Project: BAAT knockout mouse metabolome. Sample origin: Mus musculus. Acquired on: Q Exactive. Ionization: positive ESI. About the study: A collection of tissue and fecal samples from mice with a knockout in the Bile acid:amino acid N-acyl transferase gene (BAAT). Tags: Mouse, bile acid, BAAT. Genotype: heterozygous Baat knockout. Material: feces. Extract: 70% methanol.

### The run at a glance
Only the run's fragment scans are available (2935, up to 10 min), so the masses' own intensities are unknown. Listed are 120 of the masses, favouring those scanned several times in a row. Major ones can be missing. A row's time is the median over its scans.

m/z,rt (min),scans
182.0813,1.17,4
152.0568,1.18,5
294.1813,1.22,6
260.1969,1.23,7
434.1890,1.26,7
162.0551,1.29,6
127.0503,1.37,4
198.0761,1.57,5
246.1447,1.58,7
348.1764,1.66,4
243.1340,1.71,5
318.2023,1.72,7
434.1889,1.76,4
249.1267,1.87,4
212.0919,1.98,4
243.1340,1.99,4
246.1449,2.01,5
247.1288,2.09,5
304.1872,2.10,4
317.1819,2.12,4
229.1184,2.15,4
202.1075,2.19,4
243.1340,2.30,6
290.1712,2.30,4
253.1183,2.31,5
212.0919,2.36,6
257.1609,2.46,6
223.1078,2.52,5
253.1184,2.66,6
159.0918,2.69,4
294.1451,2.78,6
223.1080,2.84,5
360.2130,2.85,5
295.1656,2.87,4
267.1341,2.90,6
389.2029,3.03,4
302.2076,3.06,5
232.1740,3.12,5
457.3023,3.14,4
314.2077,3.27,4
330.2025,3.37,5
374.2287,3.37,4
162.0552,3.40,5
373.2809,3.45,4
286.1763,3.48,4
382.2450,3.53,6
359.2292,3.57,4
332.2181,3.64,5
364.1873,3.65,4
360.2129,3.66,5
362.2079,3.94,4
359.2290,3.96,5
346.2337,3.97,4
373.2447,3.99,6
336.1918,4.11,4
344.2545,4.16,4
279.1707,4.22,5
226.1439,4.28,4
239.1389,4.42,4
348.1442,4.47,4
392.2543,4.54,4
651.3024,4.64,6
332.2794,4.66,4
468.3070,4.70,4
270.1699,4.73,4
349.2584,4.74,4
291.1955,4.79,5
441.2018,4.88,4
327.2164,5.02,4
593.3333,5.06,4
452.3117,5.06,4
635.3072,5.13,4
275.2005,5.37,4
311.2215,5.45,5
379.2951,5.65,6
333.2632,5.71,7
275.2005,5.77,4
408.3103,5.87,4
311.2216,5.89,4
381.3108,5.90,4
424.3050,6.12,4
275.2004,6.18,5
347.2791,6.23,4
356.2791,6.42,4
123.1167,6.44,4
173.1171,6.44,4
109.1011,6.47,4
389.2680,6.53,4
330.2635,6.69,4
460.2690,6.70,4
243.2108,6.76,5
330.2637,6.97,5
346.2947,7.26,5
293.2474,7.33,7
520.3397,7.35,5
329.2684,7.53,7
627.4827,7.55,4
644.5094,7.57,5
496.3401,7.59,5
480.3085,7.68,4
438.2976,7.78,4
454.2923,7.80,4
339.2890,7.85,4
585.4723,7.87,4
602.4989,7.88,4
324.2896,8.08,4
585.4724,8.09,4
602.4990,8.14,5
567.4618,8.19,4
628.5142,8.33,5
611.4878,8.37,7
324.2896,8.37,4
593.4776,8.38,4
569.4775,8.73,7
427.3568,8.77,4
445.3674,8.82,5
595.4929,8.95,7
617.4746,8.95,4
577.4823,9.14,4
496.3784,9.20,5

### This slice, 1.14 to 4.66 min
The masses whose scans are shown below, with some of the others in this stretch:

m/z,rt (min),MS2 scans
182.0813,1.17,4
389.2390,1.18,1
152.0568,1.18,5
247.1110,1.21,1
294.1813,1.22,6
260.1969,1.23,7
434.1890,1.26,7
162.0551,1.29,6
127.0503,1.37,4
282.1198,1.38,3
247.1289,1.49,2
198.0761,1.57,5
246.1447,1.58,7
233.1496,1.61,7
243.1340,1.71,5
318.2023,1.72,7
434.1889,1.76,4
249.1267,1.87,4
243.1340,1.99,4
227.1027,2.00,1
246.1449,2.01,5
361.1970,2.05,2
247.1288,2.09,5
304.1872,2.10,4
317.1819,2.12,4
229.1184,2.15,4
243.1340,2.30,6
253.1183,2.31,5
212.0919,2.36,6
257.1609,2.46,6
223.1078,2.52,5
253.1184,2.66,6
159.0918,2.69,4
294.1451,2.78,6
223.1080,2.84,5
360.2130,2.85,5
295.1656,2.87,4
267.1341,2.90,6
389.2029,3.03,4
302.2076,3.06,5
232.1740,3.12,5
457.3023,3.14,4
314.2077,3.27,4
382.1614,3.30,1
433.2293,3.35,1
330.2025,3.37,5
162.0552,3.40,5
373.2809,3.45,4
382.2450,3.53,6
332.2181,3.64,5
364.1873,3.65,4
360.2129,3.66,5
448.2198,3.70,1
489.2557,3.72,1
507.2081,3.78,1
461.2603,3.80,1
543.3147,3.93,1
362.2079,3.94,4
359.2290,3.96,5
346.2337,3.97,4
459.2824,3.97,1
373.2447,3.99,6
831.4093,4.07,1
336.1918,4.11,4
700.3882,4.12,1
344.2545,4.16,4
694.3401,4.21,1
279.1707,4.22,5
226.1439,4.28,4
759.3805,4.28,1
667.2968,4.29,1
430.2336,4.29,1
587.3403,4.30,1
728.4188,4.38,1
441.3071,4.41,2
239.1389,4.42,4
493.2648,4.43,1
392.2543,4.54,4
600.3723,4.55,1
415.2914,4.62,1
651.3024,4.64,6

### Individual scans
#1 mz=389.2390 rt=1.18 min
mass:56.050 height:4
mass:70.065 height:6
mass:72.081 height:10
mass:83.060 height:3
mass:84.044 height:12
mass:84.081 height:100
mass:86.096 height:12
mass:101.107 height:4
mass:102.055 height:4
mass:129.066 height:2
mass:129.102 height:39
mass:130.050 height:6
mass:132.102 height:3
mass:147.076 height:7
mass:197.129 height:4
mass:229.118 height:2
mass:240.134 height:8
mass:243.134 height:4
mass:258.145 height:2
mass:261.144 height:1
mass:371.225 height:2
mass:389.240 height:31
Ion C17H33N4O6+, likely [M+H]+ of C17H32N4O6; structure open. Confidence 0.99.
Fragment ions: 389.240 C17H33N4O6+ precursor; 240.134 C11H18N3O3+; 147.076 C5H11N2O3+; 130.050 C5H8NO3+; 129.102 C6H13N2O+; 102.055 C4H8NO2+; 101.107 C5H13N2+; 86.096 C5H12N+; 84.081 C5H10N+; 84.044 C4H6NO+; 72.081 C4H10N+; 70.065 C4H8N+
Chance of each structure for C17H32N4O6 [M+H]+: Lys-Glu-Ile, CCC(C)C(NC(=O)C(CCC(=O)O)NC(=O)C(N)CCCCN)C(=O)O: 0.08; Lys-Glu-Leu, CC(C)CC(NC(=O)C(CCC(=O)O)NC(=O)C(N)CCCCN)C(=O)O: 0.08; other: 0.84

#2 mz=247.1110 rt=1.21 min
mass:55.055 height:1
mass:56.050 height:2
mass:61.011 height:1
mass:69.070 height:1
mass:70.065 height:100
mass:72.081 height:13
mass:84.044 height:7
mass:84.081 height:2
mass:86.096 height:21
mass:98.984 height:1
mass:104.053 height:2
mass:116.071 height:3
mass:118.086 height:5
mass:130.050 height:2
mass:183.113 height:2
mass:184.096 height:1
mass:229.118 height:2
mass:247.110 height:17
The ion is C10H19N2O3S+. Confidence 1.00. Likely class: Carboxylic acids and derivatives.
Fragment ions: 247.110 C10H19N2O3S+ precursor; 118.086 C5H12NO2+; 86.096 C5H12N+; 84.044 C4H6NO+; 72.081 C4H10N+; 70.065 C4H8N+

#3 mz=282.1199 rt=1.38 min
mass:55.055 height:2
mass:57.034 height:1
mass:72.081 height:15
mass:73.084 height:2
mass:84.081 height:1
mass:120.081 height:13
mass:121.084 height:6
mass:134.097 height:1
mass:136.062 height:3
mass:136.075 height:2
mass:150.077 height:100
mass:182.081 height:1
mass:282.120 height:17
The ion is C11H16N5O4+. Confidence 1.00. Likely class: Purine nucleosides.
Fragment ions: 282.120 C11H16N5O4+ precursor; 150.077 C6H8N5+; 120.081 C8H10N+; 72.081 C4H10N+

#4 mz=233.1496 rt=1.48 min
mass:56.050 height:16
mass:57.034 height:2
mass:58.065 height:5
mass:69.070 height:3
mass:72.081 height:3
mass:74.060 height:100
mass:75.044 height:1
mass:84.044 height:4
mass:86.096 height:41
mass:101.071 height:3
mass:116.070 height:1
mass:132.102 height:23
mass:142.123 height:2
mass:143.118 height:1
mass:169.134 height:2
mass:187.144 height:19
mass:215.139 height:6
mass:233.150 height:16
Ion C10H21N2O4+, likely [M+H]+ of C10H20N2O4; structure open. Confidence 0.99. Likely class: Carboxylic acids and derivatives.
Fragment ions: 233.150 C10H21N2O4+ precursor; 215.139 C10H19N2O3+; 187.144 C9H19N2O2+; 132.102 C6H14NO2+; 86.096 C5H12N+; 74.060 C3H8NO+; 58.065 C3H8N+; 56.050 C3H6N+

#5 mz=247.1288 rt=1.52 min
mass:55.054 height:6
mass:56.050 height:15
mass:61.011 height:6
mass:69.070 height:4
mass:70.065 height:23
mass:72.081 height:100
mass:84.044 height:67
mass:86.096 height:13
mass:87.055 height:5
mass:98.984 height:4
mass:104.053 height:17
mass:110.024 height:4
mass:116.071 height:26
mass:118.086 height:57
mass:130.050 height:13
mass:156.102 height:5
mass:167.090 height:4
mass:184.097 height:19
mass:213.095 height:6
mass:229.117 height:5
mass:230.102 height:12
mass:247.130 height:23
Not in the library, but it fragments like Gamma-Glutamylalanine (CC(NC(=O)CCC(N)C(=O)O)C(=O)O) offset by +28.0313 = +C2H4. (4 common, 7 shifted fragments) Formula C10H18N2O5, [M+H]+. The scaffold is a hypothesis.
Fragment ions: 247.130 C10H19N2O5+ precursor; 230.102 C10H16NO5+; 229.117 C10H17N2O4+; 184.097 C9H14NO3+; 156.102 C8H14NO2+; 130.050 C5H8NO3+; 118.086 C5H12NO2+; 84.044 C4H6NO+; 72.081 C4H10N+; 70.065 C4H8N+; 69.070 C5H9+; 56.050 C3H6N+

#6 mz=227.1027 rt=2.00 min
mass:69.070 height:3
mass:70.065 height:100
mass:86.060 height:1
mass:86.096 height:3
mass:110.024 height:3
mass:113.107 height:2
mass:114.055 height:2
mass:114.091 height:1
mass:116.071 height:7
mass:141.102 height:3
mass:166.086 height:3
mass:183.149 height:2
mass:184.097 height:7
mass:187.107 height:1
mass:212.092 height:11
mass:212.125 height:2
The ion is C10H15N2O4+. Confidence 0.95. Likely class: Carboxylic acids and derivatives.
Fragment ions: 184.097 C9H14NO3+; 116.071 C5H10NO2+; 70.065 C4H8N+

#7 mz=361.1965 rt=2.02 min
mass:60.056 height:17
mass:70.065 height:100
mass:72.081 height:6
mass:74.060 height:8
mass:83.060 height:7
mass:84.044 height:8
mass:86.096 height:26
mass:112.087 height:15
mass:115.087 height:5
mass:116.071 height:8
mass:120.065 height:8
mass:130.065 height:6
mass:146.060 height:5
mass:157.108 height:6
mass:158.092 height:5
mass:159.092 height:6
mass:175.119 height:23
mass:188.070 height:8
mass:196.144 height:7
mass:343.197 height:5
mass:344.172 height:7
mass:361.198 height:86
Ion C17H25N6O3+, likely [M+H]+ of C17H24N6O3; structure open. Confidence 0.92.
Fragment ions: 361.198 C17H25N6O3+ precursor; 344.172 C17H22N5O3+; 196.144 C10H18N3O+; 188.070 C11H10NO2+; 175.119 C6H15N4O2+; 159.092 C10H11N2+; 158.092 C6H12N3O2+; 157.108 C6H13N4O+; 146.060 C9H8NO+; 130.065 C9H8N+; 120.065 C4H10NO3+; 116.071 C5H10NO2+; 115.087 C5H11N2O+; 112.087 C5H10N3+; 86.096 C5H12N+; 84.044 C4H6NO+; 83.060 C4H7N2+; 74.060 C3H8NO+; 72.081 C4H10N+; 70.065 C4H8N+
Chance of each structure for C17H24N6O3 [M+H]+: N=C(N)NCCCC(N)C(=O)NC(Cc1c[nH]c2ccccc12)C(=O)O: 0.19; other: 0.81

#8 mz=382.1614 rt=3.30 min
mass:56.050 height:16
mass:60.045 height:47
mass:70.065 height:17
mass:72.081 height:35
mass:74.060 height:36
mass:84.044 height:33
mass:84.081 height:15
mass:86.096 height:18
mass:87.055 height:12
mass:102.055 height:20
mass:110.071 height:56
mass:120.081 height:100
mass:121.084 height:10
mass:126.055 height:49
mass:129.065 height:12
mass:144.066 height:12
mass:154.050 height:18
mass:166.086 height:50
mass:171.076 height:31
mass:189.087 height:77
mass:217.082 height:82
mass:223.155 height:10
Ion C17H24N3O7+, likely [M+H]+ of C17H23N3O7; structure open. Confidence 0.96.
Fragment ions: 217.082 C8H13N2O5+; 189.087 C7H13N2O4+; 171.076 C7H11N2O3+; 166.086 C9H12NO2+; 154.050 C7H8NO3+; 144.066 C6H10NO3+; 129.065 C5H9N2O2+; 126.055 C6H8NO2+; 120.081 C8H10N+; 110.071 C5H8N3+; 102.055 C4H8NO2+; 87.055 C3H7N2O+; 86.096 C5H12N+; 84.081 C5H10N+; 84.044 C4H6NO+; 74.060 C3H8NO+; 72.081 C4H10N+; 70.065 C4H8N+; 60.045 C2H6NO+; 56.050 C3H6N+
Chance of each structure for C17H23N3O7 [M+H]+: Asp-Thr-Phe, CC(O)C(NC(=O)C(N)CC(=O)O)C(=O)NC(Cc1ccccc1)C(=O)O: 0.09; Ser-Glu-Phe, NC(CO)C(=O)NC(CCC(=O)O)C(=O)NC(Cc1ccccc1)C(=O)O: 0.07; Glu-Ser-Phe, NC(CCC(=O)O)C(=O)NC(CO)C(=O)NC(Cc1ccccc1)C(=O)O: 0.04; other: 0.80

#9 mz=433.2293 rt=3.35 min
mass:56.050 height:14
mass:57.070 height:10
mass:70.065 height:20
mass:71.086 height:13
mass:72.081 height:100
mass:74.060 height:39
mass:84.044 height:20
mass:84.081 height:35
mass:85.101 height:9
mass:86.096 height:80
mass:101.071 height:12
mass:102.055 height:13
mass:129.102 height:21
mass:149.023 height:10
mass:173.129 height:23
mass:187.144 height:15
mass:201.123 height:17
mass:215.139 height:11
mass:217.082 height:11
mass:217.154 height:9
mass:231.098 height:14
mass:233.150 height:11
Ion C18H33N4O8+, likely [M+H]+ of C18H32N4O8; structure open. Confidence 0.89.
Fragment ions: 233.150 C10H21N2O4+; 231.098 C9H15N2O5+; 217.154 C10H21N2O3+; 217.082 C8H13N2O5+; 215.139 C10H19N2O3+; 201.123 C9H17N2O3+; 187.144 C9H19N2O2+; 173.129 C8H17N2O2+; 149.023 C8H5O3+; 129.102 C6H13N2O+; 102.055 C4H8NO2+; 101.071 C4H9N2O+; 86.096 C5H12N+; 85.101 C6H13+; 84.081 C5H10N+; 84.044 C4H6NO+; 74.060 C3H8NO+; 72.081 C4H10N+; 71.086 C5H11+; 70.065 C4H8N+; 57.070 C4H9+; 56.050 C3H6N+

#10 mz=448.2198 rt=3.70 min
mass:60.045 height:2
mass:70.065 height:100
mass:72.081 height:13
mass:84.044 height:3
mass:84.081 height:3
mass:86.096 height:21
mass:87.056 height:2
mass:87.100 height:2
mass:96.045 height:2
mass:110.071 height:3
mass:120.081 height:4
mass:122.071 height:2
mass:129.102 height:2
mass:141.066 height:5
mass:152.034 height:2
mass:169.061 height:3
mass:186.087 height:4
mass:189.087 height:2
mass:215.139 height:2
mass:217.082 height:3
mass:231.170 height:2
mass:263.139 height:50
Ion C21H30N5O6+, likely [M+H]+ of C21H29N5O6; structure open. Confidence 0.98.
Fragment ions: 263.139 C14H19N2O3+; 186.087 C7H12N3O3+; 141.066 C6H9N2O2+; 120.081 C8H10N+; 86.096 C5H12N+; 72.081 C4H10N+; 70.065 C4H8N+
Chance of each structure for C21H29N5O6 [M+H]+: CC(NC(=O)C(N)CC(N)=O)C(=O)N1CCCC1C(=O)NC(Cc1ccccc1)C(=O)O (in silico): 0.13; NCC(=O)NC(CCC(N)=O)C(=O)N1CCCC1C(=O)NC(Cc1ccccc1)C(=O)O: 0.10; other: 0.77

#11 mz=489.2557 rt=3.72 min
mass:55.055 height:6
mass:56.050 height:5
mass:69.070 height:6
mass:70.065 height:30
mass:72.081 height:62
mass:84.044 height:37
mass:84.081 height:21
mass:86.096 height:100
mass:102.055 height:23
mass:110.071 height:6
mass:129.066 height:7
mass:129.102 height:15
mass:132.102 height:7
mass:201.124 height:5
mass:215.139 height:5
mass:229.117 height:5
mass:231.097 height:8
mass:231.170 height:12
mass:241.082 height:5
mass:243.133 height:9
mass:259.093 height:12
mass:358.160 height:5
Ion C21H37N4O9+, likely [M+H]+ of C21H36N4O9; structure open. Confidence 0.98.
Fragment ions: 358.160 C15H24N3O7+; 259.093 C10H15N2O6+; 243.133 C11H19N2O4+; 241.082 C10H13N2O5+; 231.170 C11H23N2O3+; 231.097 C9H15N2O5+; 215.139 C10H19N2O3+; 201.124 C9H17N2O3+; 132.102 C6H14NO2+; 129.102 C6H13N2O+; 129.066 C5H9N2O2+; 110.071 C5H8N3+; 102.055 C4H8NO2+; 86.096 C5H12N+; 84.081 C5H10N+; 84.044 C4H6NO+; 72.081 C4H10N+; 70.065 C4H8N+; 69.070 C5H9+; 56.050 C3H6N+; 55.055 C4H7+

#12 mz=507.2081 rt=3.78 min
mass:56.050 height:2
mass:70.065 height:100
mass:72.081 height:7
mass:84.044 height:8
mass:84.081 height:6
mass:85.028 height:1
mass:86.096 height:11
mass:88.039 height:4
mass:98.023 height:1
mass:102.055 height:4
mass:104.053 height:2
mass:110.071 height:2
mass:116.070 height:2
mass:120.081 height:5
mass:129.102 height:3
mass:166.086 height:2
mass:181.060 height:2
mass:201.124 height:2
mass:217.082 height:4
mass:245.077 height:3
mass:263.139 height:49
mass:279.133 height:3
The ion is C23H31N4O9+. Confidence 0.99.
Fragment ions: 263.139 C14H19N2O3+; 217.082 C8H13N2O5+; 120.081 C8H10N+; 102.055 C4H8NO2+; 86.096 C5H12N+; 84.081 C5H10N+; 84.044 C4H6NO+; 72.081 C4H10N+; 70.065 C4H8N+

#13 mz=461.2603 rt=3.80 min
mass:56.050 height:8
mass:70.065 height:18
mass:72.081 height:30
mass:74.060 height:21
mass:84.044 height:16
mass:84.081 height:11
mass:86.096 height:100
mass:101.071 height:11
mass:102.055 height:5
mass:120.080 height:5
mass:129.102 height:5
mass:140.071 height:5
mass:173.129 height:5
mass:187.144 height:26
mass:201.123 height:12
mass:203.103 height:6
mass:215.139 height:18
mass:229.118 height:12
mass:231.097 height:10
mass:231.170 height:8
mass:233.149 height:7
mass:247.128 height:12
Ion C20H37N4O8+, likely [M+H]+ of C20H36N4O8; structure open. Confidence 0.93.
Fragment ions: 247.128 C10H19N2O5+; 233.149 C10H21N2O4+; 231.170 C11H23N2O3+; 231.097 C9H15N2O5+; 229.118 C10H17N2O4+; 215.139 C10H19N2O3+; 203.103 C8H15N2O4+; 201.123 C9H17N2O3+; 187.144 C9H19N2O2+; 173.129 C8H17N2O2+; 140.071 C7H10NO2+; 129.102 C6H13N2O+; 120.080 C8H10N+; 102.055 C4H8NO2+; 101.071 C4H9N2O+; 86.096 C5H12N+; 84.081 C5H10N+; 84.044 C4H6NO+; 74.060 C3H8NO+; 72.081 C4H10N+; 70.065 C4H8N+; 56.050 C3H6N+

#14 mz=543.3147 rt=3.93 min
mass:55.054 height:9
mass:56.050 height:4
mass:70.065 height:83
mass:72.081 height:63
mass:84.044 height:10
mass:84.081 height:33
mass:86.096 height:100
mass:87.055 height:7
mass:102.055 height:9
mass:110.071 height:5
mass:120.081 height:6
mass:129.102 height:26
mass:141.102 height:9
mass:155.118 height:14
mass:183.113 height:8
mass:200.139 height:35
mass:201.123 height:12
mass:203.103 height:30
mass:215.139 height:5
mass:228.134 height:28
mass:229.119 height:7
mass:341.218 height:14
Ion C24H43N6O8+, likely [M+H]+ of C24H42N6O8; structure open. Confidence 0.95.
Fragment ions: 228.134 C10H18N3O3+; 215.139 C10H19N2O3+; 203.103 C8H15N2O4+; 201.123 C9H17N2O3+; 200.139 C9H18N3O2+; 183.113 C9H15N2O2+; 155.118 C8H15N2O+; 141.102 C7H13N2O+; 129.102 C6H13N2O+; 120.081 C8H10N+; 110.071 C5H8N3+; 102.055 C4H8NO2+; 87.055 C3H7N2O+; 86.096 C5H12N+; 84.081 C5H10N+; 84.044 C4H6NO+; 72.081 C4H10N+; 70.065 C4H8N+; 56.050 C3H6N+; 55.054 C4H7+

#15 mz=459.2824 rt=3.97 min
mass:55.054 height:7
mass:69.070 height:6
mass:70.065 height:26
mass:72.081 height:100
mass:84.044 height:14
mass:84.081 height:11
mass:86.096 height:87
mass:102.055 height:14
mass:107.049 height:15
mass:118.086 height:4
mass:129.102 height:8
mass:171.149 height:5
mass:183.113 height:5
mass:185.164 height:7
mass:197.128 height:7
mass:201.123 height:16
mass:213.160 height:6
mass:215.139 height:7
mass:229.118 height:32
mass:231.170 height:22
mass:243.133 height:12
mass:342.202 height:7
Ion C21H39N4O7+, likely [M+H]+ of C21H38N4O7; structure open. Confidence 0.98.
Fragment ions: 342.202 C16H28N3O5+; 243.133 C11H19N2O4+; 231.170 C11H23N2O3+; 229.118 C10H17N2O4+; 215.139 C10H19N2O3+; 213.160 C11H21N2O2+; 201.123 C9H17N2O3+; 197.128 C10H17N2O2+; 185.164 C10H21N2O+; 183.113 C9H15N2O2+; 171.149 C9H19N2O+; 129.102 C6H13N2O+; 118.086 C5H12NO2+; 107.049 C7H7O+; 102.055 C4H8NO2+; 86.096 C5H12N+; 84.081 C5H10N+; 84.044 C4H6NO+; 72.081 C4H10N+; 70.065 C4H8N+; 69.070 C5H9+; 55.054 C4H7+

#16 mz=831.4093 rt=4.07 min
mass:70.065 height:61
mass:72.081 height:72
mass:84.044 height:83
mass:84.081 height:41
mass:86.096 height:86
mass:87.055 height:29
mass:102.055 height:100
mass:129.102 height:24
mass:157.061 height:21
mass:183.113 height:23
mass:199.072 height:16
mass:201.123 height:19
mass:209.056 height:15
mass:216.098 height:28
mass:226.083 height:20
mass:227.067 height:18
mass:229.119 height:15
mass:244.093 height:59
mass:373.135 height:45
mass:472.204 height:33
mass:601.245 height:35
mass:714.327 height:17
Ion C35H59N8O15+, likely [M+H]+ of C35H58N8O15; structure open. Confidence 0.95.
Fragment ions: 244.093 C9H14N3O5+; 216.098 C8H14N3O4+; 209.056 C9H9N2O4+; 201.123 C9H17N2O3+; 183.113 C9H15N2O2+; 157.061 C6H9N2O3+; 129.102 C6H13N2O+; 102.055 C4H8NO2+; 87.055 C3H7N2O+; 86.096 C5H12N+; 84.081 C5H10N+; 84.044 C4H6NO+; 72.081 C4H10N+; 70.065 C4H8N+

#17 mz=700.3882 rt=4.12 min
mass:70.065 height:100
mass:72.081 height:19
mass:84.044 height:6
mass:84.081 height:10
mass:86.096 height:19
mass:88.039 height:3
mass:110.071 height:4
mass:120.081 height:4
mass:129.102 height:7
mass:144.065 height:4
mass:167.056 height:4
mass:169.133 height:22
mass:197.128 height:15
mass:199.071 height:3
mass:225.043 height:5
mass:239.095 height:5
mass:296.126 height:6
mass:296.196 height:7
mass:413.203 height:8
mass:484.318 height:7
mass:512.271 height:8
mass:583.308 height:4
Ion C31H54N7O11+, likely [M+H]+ of C31H53N7O11; structure open. Confidence 0.95.
Fragment ions: 512.271 C23H38N5O8+; 484.318 C28H42N3O4+; 296.196 C15H26N3O3+; 296.126 C14H14N7O+; 197.128 C10H17N2O2+; 169.133 C9H17N2O+; 129.102 C6H13N2O+; 120.081 C8H10N+; 110.071 C5H8N3+; 86.096 C5H12N+; 84.081 C5H10N+; 84.044 C4H6NO+; 72.081 C4H10N+; 70.065 C4H8N+

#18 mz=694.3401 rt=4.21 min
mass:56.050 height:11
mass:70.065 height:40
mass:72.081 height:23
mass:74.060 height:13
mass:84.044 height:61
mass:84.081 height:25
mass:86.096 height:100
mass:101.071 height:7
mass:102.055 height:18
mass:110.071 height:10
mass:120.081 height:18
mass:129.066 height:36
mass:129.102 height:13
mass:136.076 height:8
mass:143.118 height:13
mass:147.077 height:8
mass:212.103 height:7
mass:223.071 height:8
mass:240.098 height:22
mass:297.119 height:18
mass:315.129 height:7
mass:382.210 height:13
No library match. Formula: undetermined. By mass alone: 147.077 C5H11N2O3+, 143.118 C7H15N2O+, 136.076 C8H10NO+, 129.102 C6H13N2O+, 129.066 C5H9N2O2+, 120.081 C8H10N+, 110.071 C5H8N3+, 102.055 C4H8NO2+, 101.071 C4H9N2O+, 86.096 C5H12N+, 84.081 C5H10N+, 84.044 C4H6NO+, 74.060 C3H8NO+, 72.081 C4H10N+, 70.065 C4H8N+, 56.050 C3H6N+. Possible markers: 120.081 (phenylalanine immonium), 86.096 (leucine or isoleucine immonium), 84.081 (lysine or pipecolate immonium).

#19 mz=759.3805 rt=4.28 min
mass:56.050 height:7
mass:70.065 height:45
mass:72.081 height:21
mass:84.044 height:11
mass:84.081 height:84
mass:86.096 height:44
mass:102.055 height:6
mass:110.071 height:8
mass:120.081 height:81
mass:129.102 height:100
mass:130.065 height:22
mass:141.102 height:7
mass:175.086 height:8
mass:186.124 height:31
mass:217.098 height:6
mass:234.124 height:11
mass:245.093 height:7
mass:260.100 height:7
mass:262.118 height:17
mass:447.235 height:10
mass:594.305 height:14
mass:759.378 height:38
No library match. Formula: undetermined. By mass alone: 141.102 C7H13N2O+, 130.065 C9H8N+, 129.102 C6H13N2O+, 120.081 C8H10N+, 110.071 C5H8N3+, 102.055 C4H8NO2+, 86.096 C5H12N+, 84.081 C5H10N+, 84.044 C4H6NO+, 72.081 C4H10N+, 70.065 C4H8N+, 56.050 C3H6N+. Possible markers: 130.065 (indole methylene), 120.081 (phenylalanine immonium), 86.096 (leucine or isoleucine immonium).

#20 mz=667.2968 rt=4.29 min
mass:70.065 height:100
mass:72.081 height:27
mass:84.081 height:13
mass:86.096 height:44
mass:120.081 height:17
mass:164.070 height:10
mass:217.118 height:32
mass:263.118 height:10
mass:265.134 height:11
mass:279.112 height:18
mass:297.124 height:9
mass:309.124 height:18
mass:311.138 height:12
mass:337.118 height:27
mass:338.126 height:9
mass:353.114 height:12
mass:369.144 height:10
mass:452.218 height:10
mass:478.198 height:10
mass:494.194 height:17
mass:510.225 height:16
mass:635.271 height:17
Tentative composition C34H43N4O10+. Confidence 0.69.
Fragment ions: 635.271 C33H39N4O9+; 478.198 C26H28N3O6+; 452.218 C25H30N3O5+; 369.144 C20H21N2O5+; 353.114 C19H17N2O5+; 337.118 C19H17N2O4+; 311.138 C18H19N2O3+; 309.124 C18H17N2O3+; 297.124 C17H17N2O3+; 279.112 C17H15N2O2+; 265.134 C17H17N2O+; 263.118 C17H15N2O+; 217.118 C9H17N2O4+; 164.070 C9H10NO2+; 120.081 C8H10N+; 86.096 C5H12N+; 84.081 C5H10N+; 72.081 C4H10N+; 70.065 C4H8N+

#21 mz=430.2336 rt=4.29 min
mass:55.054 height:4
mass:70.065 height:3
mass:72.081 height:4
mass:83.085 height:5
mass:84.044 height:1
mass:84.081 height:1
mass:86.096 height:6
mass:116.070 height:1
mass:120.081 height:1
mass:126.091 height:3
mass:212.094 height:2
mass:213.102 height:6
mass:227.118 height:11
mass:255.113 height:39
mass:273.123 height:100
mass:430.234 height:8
Tentative composition C23H32N3O5+. This scan alone may not settle the call. Confidence 0.82.
Fragment ions: 430.234 C23H32N3O5+ precursor; 273.123 C15H17N2O3+; 255.113 C15H15N2O2+; 227.118 C14H15N2O+; 213.102 C13H13N2O+; 86.096 C5H12N+; 83.085 C6H11+; 55.054 C4H7+

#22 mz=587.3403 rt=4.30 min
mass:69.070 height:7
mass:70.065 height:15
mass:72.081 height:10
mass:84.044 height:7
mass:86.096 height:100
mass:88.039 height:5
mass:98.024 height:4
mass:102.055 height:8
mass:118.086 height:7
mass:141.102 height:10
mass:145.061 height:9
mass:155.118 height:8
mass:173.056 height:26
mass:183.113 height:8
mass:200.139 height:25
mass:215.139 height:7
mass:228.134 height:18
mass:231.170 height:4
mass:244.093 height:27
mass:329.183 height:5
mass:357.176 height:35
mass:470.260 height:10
Tentative composition C26H47N6O9+. Confidence 0.69.
Fragment ions: 470.260 C21H36N5O7+; 357.176 C15H25N4O6+; 329.183 C14H25N4O5+; 244.093 C9H14N3O5+; 231.170 C11H23N2O3+; 228.134 C10H18N3O3+; 215.139 C10H19N2O3+; 200.139 C9H18N3O2+; 183.113 C9H15N2O2+; 173.056 C6H9N2O4+; 155.118 C8H15N2O+; 145.061 C5H9N2O3+; 141.102 C7H13N2O+; 118.086 C5H12NO2+; 102.055 C4H8NO2+; 98.024 C4H4NO2+; 88.039 C3H6NO2+; 86.096 C5H12N+; 84.044 C4H6NO+; 72.081 C4H10N+; 70.065 C4H8N+; 69.070 C5H9+

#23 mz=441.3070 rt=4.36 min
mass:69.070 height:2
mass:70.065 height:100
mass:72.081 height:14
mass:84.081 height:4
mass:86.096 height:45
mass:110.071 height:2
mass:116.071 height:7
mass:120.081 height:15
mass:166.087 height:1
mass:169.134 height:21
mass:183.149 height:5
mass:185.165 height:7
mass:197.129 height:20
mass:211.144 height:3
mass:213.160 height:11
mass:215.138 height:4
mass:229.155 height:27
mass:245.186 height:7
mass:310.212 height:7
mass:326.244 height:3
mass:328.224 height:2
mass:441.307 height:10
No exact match. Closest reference: diprotin A, CCC(C)C(N)C(=O)N1CCCC1C(=O)NC(C(=O)O)C(C)CC ([M+H]+ 342.2387), shifted by +99.0684 (+C5H9NO). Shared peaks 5, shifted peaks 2. Likely C22H40N4O5, observed as [M+H]+. The scaffold is a hypothesis.
Fragment ions: 441.307 C22H41N4O5+ precursor; 328.224 C16H30N3O4+; 310.212 C16H28N3O3+; 229.155 C11H21N2O3+; 215.138 C10H19N2O3+; 211.144 C11H19N2O2+; 197.129 C10H17N2O2+; 185.165 C10H21N2O+; 183.149 C10H19N2O+; 169.134 C9H17N2O+; 116.071 C5H10NO2+; 86.096 C5H12N+; 70.065 C4H8N+; 69.070 C5H9+

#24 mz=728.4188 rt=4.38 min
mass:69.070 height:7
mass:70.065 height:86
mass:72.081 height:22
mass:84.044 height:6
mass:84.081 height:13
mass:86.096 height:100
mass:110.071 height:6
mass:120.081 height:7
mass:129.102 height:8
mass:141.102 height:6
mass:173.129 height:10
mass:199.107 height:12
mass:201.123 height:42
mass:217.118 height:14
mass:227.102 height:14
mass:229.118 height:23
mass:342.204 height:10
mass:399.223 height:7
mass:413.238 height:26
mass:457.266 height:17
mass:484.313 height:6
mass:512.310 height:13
Ion C33H58N7O11+, likely [M+H]+ of C33H57N7O11; structure open. Confidence 0.93. Likely class: Polypeptides.
Fragment ions: 229.118 C10H17N2O4+; 227.102 C10H15N2O4+; 217.118 C9H17N2O4+; 201.123 C9H17N2O3+; 199.107 C9H15N2O3+; 173.129 C8H17N2O2+; 141.102 C7H13N2O+; 129.102 C6H13N2O+; 120.081 C8H10N+; 110.071 C5H8N3+; 86.096 C5H12N+; 84.081 C5H10N+; 84.044 C4H6NO+; 72.081 C4H10N+; 70.065 C4H8N+; 69.070 C5H9+

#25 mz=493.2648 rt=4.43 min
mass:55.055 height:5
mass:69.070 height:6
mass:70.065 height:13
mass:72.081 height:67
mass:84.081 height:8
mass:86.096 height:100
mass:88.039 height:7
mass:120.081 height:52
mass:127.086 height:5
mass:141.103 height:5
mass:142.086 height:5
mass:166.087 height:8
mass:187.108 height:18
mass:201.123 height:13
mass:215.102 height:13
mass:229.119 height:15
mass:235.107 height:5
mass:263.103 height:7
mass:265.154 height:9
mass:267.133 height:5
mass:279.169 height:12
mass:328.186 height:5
Ion C24H37N4O7+, likely [M+H]+ of C24H36N4O7; structure open. Confidence 0.96.
Fragment ions: 328.186 C15H26N3O5+; 279.169 C15H23N2O3+; 267.133 C13H19N2O4+; 265.154 C14H21N2O3+; 263.103 C13H15N2O4+; 235.107 C12H15N2O3+; 229.119 C10H17N2O4+; 215.102 C9H15N2O4+; 201.123 C9H17N2O3+; 187.108 C8H15N2O3+; 166.087 C9H12NO2+; 142.086 C7H12NO2+; 141.103 C7H13N2O+; 127.086 C6H11N2O+; 120.081 C8H10N+; 88.039 C3H6NO2+; 86.096 C5H12N+; 84.081 C5H10N+; 72.081 C4H10N+; 70.065 C4H8N+; 69.070 C5H9+; 55.055 C4H7+

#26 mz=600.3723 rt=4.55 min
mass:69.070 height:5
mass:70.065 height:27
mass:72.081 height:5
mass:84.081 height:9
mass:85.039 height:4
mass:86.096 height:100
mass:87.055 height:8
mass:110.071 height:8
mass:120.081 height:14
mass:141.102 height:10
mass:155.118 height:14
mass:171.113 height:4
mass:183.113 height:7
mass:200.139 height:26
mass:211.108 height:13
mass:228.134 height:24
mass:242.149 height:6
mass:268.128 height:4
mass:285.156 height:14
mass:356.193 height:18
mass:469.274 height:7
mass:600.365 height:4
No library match. Formula: undetermined. By mass alone: 155.118 C8H15N2O+, 141.102 C7H13N2O+, 120.081 C8H10N+, 110.071 C5H8N3+, 87.055 C3H7N2O+, 86.096 C5H12N+, 84.081 C5H10N+, 72.081 C4H10N+, 70.065 C4H8N+. Possible markers: 86.096 (leucine or isoleucine immonium), 70.065 (proline immonium).

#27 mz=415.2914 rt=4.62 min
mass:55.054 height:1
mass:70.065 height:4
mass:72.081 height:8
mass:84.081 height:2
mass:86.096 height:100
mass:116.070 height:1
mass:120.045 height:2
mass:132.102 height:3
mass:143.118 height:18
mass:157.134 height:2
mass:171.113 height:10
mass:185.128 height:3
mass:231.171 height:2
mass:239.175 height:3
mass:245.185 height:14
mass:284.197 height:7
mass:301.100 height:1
Tentatively CC(C)CC(NC(=O)C(CC(C)C)NC(=O)C(NC(=O)C(C)N)C(C)C)C(=O)O or a related isomer (C20H38N4O5, [M+H]+). Confidence 0.51.
Fragment ions: 284.197 C14H26N3O3+; 245.185 C12H25N2O3+; 171.113 C8H15N2O2+; 143.118 C7H15N2O+; 86.096 C5H12N+; 72.081 C4H10N+

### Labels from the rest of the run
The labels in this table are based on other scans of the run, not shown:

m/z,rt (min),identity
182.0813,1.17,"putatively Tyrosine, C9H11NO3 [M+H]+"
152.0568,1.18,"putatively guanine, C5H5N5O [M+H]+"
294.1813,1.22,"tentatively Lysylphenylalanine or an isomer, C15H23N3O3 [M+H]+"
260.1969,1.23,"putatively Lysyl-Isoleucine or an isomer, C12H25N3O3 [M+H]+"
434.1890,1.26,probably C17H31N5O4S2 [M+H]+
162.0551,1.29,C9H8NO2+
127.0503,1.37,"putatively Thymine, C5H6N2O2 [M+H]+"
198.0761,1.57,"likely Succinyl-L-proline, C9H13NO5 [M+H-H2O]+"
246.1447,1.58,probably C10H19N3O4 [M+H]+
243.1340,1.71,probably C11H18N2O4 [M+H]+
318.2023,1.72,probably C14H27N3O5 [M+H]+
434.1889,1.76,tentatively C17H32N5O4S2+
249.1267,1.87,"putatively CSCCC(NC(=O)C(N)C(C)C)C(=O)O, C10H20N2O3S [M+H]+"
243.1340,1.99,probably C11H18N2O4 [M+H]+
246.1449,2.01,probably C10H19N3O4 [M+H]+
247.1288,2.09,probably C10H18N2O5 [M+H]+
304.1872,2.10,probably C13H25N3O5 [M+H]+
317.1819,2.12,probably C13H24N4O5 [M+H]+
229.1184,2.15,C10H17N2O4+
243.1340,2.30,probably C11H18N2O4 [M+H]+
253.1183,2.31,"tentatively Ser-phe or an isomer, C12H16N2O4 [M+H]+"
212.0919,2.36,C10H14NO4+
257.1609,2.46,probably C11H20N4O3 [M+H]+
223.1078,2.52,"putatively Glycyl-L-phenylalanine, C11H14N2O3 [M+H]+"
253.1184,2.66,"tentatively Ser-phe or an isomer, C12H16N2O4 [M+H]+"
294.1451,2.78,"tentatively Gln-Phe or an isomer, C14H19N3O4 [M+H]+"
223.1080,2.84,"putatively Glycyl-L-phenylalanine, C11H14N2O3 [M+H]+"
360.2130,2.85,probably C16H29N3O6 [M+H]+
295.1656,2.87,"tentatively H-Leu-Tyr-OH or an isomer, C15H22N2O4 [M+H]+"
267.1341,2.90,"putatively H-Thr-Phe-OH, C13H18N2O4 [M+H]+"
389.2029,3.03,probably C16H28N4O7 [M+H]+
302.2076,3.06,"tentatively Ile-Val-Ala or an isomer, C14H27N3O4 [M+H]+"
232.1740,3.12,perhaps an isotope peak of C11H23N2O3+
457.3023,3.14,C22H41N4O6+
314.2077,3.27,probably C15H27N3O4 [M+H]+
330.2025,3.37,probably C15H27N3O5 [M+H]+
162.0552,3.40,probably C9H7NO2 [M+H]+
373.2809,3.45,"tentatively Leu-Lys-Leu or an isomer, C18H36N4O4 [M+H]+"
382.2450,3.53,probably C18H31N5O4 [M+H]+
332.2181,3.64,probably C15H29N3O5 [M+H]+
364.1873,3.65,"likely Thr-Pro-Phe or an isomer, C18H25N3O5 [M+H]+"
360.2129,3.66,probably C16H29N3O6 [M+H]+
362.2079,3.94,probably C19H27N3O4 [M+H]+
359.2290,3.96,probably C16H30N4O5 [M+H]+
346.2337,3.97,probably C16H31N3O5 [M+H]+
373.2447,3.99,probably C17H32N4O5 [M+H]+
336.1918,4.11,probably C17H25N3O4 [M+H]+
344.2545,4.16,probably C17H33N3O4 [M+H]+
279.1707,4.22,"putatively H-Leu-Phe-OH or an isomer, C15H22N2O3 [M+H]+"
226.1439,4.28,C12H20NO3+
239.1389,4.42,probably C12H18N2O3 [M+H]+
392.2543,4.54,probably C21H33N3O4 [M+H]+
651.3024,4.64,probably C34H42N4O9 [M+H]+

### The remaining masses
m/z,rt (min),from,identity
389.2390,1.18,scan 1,probably C17H32N4O6 [M+H]+
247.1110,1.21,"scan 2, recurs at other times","C10H19N2O3S+ (perhaps background, or a peak's tail)"
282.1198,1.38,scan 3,C11H16N5O4+
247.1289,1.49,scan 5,probably C10H18N2O5 [M+H]+
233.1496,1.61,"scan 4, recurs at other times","probably C10H20N2O4 [M+H]+ (perhaps background, or a peak's tail)"
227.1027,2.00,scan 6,C10H15N2O4+
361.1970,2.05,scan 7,probably C17H24N6O3 [M+H]+
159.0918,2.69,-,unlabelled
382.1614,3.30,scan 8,probably C17H23N3O7 [M+H]+
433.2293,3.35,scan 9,probably C18H32N4O8 [M+H]+
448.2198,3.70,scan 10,probably C21H29N5O6 [M+H]+
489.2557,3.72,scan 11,probably C21H36N4O9 [M+H]+
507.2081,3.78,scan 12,C23H31N4O9+
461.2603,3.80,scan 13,probably C20H36N4O8 [M+H]+
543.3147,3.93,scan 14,probably C24H42N6O8 [M+H]+
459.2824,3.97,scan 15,probably C21H38N4O7 [M+H]+
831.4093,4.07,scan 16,probably C35H58N8O15 [M+H]+
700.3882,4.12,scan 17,probably C31H53N7O11 [M+H]+
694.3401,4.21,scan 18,unlabelled
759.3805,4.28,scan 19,unlabelled
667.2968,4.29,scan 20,tentatively C34H43N4O10+
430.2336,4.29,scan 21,tentatively C23H32N3O5+
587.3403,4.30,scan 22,tentatively C26H47N6O9+
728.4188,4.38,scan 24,probably C33H57N7O11 [M+H]+
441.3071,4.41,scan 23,probably C22H40N4O5 [M+H]+
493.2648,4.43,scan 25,probably C24H36N4O7 [M+H]+
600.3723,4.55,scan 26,unlabelled
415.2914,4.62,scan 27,"tentatively CC(C)CC(NC(=O)C(CC(C)C)NC(=O)C(NC(=O)C(C)N)C(C)C)C(=O)O or an isomer, C20H38N4O5 [M+H]+"